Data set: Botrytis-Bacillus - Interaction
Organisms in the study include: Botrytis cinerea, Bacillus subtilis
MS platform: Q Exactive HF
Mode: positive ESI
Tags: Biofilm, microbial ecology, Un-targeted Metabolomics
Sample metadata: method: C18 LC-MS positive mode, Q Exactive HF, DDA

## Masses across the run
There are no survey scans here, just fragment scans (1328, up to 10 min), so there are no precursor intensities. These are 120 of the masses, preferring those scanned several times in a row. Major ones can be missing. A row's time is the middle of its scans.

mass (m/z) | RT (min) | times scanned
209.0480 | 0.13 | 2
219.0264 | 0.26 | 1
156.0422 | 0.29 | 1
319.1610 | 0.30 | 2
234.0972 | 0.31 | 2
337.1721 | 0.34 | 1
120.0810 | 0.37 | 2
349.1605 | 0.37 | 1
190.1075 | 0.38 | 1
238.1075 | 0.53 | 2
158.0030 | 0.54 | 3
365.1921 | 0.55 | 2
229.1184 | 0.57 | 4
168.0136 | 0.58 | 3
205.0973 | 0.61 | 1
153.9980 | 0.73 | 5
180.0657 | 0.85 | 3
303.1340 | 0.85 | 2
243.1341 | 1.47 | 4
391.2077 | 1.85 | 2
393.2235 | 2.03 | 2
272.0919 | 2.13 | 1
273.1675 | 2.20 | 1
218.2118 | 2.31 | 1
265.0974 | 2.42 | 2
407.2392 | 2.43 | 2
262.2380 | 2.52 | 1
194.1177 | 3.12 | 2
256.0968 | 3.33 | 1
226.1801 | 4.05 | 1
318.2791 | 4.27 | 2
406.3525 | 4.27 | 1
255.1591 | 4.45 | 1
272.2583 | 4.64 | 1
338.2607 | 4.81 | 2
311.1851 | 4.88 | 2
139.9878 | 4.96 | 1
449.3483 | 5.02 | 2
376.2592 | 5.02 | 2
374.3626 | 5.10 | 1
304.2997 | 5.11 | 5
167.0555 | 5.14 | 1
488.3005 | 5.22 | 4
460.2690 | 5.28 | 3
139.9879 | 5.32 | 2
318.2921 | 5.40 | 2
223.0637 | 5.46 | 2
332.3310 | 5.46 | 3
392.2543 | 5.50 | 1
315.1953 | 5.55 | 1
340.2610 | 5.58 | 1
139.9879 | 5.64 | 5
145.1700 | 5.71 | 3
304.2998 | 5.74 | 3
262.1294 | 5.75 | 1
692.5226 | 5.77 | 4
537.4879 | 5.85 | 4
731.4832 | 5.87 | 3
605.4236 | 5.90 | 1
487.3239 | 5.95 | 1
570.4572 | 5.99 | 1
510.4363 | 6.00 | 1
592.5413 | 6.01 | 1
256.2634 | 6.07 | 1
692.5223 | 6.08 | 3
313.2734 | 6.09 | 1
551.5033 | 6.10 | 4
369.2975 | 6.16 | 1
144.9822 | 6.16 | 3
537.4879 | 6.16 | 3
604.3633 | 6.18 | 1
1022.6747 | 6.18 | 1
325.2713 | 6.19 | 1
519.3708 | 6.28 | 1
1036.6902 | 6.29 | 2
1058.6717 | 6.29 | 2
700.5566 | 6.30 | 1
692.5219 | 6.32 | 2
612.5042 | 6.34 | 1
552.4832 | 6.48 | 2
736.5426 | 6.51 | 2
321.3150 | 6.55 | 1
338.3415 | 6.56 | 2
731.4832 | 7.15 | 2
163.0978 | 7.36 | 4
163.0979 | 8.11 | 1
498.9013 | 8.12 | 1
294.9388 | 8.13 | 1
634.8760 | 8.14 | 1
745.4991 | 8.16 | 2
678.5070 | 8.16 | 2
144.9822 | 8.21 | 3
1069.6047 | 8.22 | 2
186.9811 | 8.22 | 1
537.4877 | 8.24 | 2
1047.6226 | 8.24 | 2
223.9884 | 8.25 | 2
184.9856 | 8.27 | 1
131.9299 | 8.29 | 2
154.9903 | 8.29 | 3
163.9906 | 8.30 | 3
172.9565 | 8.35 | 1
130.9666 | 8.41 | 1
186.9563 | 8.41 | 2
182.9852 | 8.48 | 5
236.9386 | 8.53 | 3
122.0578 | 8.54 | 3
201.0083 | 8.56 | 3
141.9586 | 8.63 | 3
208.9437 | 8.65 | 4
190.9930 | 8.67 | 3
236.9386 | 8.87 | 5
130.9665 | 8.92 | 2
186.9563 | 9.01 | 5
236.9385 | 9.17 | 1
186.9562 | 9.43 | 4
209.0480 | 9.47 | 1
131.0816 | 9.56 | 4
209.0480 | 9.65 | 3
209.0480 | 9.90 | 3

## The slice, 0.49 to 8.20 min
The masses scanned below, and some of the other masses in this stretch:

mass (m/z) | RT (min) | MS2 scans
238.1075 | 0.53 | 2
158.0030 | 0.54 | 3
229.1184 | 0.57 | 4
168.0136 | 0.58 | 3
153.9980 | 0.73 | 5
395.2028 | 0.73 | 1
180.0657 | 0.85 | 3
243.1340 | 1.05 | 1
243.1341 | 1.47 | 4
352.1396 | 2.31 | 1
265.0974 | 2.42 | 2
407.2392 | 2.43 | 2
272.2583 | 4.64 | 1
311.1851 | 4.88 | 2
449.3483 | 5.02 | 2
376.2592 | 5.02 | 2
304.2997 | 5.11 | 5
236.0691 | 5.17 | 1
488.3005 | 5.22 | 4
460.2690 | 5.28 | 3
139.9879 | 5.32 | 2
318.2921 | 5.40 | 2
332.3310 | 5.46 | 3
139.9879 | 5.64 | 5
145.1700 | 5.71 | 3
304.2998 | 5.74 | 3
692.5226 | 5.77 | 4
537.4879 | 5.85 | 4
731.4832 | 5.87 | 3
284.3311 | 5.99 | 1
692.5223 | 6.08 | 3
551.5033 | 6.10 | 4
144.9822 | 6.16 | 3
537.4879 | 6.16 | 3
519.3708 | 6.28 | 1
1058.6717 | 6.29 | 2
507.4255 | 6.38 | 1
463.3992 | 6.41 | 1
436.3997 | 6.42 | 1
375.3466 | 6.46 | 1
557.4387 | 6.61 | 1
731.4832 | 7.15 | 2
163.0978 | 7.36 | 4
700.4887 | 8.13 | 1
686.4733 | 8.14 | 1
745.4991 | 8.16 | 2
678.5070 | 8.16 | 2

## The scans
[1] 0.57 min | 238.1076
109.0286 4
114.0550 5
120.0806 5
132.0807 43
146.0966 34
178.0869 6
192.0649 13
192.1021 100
Precursor loses CH2O2 to 192.1021. [M+H]+ of C12H15NO4; a weak lead is 1-carboxyethylphenylalanine, CC(NC(Cc1ccccc1)C(=O)O)C(=O)O or something close to it.
Candidates for C12H15NO4 [M+H]+, with the chance of each:
  1-carboxyethylphenylalanine, CC(NC(Cc1ccccc1)C(=O)O)C(=O)O: 0.28
  something else: 0.72

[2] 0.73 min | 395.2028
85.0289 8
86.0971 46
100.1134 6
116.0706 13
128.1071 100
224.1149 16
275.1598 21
Small ions: 128.1071 C7H14NO+, 116.0706 C5H10NO2+, 86.0971 C5H12N+, 85.0289 C4H5O2+. Formula candidates: C17H35N2O4S2+, score 0.08.

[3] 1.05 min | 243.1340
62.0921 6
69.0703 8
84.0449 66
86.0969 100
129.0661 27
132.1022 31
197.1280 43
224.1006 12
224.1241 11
Precursor loses CH2O2 to 197.1280. C11H19N2O4+; most likely C11H18N2O4 as [M+H]+. No structure assigned.
Candidates for C11H18N2O4 [M+H]+, with the chance of each:
  3-(5-butan-2-yl-3,6-dioxopiperazin-2-yl)propanoic acid, CCC(C)C1NC(=O)C(CCC(=O)O)NC1=O: 0.07
  PyroglutamylIsoleucine, CCC(C)C(NC(=O)C1CCC(=O)N1)C(=O)O: 0.06
  Pyroglutamylleucine, CC(C)CC(NC(=O)C1CCC(=O)N1)C(=O)O: 0.05
  something else: 0.82

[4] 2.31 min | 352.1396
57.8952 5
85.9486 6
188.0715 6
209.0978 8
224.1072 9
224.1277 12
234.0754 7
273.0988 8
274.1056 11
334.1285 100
Best ion formula, uncertain: C17H22NO7+.

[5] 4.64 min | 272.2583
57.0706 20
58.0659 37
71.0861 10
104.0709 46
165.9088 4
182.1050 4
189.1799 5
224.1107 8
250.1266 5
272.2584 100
[M+H]+ of C16H33NO2; probably 2-(Dodecyldimethylammonio)acetate, CCCCCCCCCCCC[N+](C)(C)CC(=O)[O-] or a near isomer.

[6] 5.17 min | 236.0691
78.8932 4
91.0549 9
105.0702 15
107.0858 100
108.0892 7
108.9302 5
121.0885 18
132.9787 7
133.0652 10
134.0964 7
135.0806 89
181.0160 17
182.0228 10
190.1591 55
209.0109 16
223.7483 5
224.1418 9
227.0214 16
Small ions: 105.0702 C8H9+, 91.0549 C7H7+.

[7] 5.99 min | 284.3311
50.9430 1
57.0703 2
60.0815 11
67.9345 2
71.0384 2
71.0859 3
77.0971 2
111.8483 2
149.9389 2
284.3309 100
[M]+ of C19H42N; a weak lead is cetrimonium, CCCCCCCCCCCCCCCC[N+](C)(C)C or something close to it. This scan alone may not settle the call.

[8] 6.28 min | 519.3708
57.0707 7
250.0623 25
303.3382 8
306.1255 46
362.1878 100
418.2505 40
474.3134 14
Precursor loses C2H7N to 474.3134. Formula candidates: C27H50F3N4S+, score 0.89; C30H52N2O3P+, score 0.08. Top candidate: [M+H]+ of C27H49F3N4S.

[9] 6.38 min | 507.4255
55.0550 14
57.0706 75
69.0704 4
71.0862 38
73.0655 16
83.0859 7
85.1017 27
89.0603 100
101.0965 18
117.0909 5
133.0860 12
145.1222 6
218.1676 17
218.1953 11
[M+H]+ of C28H58O7; a weak lead is CCCCCCCCCCCCOCCOCCOCCOCCOCCOCCOCCCC or something close to it.

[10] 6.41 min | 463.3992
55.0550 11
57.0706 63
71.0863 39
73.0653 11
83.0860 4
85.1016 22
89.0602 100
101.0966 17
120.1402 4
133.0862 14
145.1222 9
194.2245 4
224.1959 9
[M+H]+ of C26H54O6; a weak lead is CCCCCCCCCCCCOCCOCCOCCOCCOCCOCCCC or something close to it.

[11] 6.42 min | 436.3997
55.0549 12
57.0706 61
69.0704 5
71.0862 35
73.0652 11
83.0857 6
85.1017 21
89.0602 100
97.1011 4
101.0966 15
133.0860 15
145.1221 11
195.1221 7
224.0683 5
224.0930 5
[M+NH4]+ of C24H50O5; a weak lead is 1-[2-[2-[2-(2-butoxyethoxy)ethoxy]ethoxy]ethoxy]dodecane, CCCCCCCCCCCCOCCOCCOCCOCCOCCCC or something close to it.

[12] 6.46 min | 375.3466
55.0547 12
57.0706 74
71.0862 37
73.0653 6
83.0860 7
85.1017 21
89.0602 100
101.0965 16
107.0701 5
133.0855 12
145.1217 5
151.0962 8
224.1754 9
[M+H]+ of C22H46O4; a weak lead is 1-[2-[2-(2-butoxyethoxy)ethoxy]ethoxy]dodecane, CCCCCCCCCCCCOCCOCCOCCOCCCC or something close to it.

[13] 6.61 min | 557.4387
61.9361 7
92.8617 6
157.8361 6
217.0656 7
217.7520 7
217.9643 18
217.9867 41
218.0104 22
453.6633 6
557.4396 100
The ion is C30H62NaO7+. Another ion of the same compound would help confirm this.

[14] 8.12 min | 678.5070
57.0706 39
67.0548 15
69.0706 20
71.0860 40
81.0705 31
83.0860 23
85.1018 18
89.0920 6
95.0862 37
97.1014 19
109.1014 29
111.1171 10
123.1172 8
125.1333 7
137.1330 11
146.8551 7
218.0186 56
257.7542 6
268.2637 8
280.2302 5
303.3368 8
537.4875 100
Fragments are those of a phosphatidylethanolamine. Mass fits PE 31:0, C36H72NO8P, as [M+H]+.

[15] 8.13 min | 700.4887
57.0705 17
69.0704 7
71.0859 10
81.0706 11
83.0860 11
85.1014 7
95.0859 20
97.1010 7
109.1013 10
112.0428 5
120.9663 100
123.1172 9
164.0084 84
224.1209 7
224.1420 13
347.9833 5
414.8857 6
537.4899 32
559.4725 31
Comes out with scan 14, and together they fit one molecule, C36H72NO8P, as [M+H]+ there and [M+Na]+ here. So this ion is probably C36H72NNaO8P+.

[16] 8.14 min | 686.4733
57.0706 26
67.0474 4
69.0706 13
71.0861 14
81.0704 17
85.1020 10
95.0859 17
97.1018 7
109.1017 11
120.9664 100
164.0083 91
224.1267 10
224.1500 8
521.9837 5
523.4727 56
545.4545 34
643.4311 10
Precursor loses C2H8NO4P to 545.4545. The ion is C35H70NNaO8P+. Likely class: Glycerophospholipids.

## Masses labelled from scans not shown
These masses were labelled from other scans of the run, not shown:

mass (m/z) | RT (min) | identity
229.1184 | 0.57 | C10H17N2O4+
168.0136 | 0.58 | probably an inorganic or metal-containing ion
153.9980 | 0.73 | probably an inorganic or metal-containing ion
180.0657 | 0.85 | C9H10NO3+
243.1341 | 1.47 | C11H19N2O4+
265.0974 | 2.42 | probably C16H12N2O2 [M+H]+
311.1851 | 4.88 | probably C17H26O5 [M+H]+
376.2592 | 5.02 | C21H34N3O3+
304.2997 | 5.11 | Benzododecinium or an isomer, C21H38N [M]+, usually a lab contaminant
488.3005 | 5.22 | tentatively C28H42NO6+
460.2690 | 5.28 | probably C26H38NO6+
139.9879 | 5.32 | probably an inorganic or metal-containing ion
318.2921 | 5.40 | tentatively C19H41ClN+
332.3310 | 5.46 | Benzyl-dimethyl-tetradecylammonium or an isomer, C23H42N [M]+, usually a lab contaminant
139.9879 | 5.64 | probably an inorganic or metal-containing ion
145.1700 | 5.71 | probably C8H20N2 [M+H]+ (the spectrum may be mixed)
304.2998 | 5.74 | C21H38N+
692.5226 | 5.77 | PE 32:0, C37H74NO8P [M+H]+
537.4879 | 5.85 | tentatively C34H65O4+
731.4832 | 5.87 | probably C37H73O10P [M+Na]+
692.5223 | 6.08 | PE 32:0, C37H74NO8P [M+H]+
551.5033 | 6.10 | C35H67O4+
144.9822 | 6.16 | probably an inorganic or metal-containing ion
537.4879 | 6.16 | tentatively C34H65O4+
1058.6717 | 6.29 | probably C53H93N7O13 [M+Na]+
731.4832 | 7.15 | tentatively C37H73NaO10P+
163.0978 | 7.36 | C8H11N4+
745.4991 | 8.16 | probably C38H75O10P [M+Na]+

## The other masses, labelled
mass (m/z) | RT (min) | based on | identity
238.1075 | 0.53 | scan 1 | tentatively 1-carboxyethylphenylalanine or an isomer, C12H15NO4 [M+H]+
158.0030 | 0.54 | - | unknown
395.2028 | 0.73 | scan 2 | unknown
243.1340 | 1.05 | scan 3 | probably C11H18N2O4 [M+H]+
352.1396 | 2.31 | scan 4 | tentatively C17H22NO7+
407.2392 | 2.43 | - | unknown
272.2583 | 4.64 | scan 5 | likely 2-(Dodecyldimethylammonio)acetate or an isomer, C16H33NO2 [M+H]+, usually a lab contaminant
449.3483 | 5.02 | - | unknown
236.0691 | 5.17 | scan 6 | unknown
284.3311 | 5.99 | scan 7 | tentatively cetrimonium or an isomer, C19H42N [M]+, usually a lab contaminant
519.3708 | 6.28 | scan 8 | unknown
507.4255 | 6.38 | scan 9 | tentatively CCCCCCCCCCCCOCCOCCOCCOCCOCCOCCOCCCC or an isomer, C28H58O7 [M+H]+, usually a lab contaminant
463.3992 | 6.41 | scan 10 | tentatively CCCCCCCCCCCCOCCOCCOCCOCCOCCOCCCC or an isomer, C26H54O6 [M+H]+, usually a lab contaminant
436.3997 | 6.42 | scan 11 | tentatively 1-[2-[2-[2-(2-butoxyethoxy)ethoxy]ethoxy]ethoxy]dodecane or an isomer, C24H50O5 [M+NH4]+, usually a lab contaminant
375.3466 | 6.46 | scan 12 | tentatively 1-[2-[2-(2-butoxyethoxy)ethoxy]ethoxy]dodecane or an isomer, C22H46O4 [M+H]+, usually a lab contaminant
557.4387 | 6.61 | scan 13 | probably C30H62NaO7+
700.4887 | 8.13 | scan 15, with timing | probably [M+Na]+ of the molecule that gives 678.5070 (PE 31:0)
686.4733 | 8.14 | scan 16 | C35H70NNaO8P+
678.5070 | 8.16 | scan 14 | PE 31:0, C36H72NO8P [M+H]+

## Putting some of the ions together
- At 8.16 min, 2 masses probably come from one molecule, PE 31:0 (C36H72NO8P): 678.5070 [M+H]+ and 700.4887 [M+Na]+.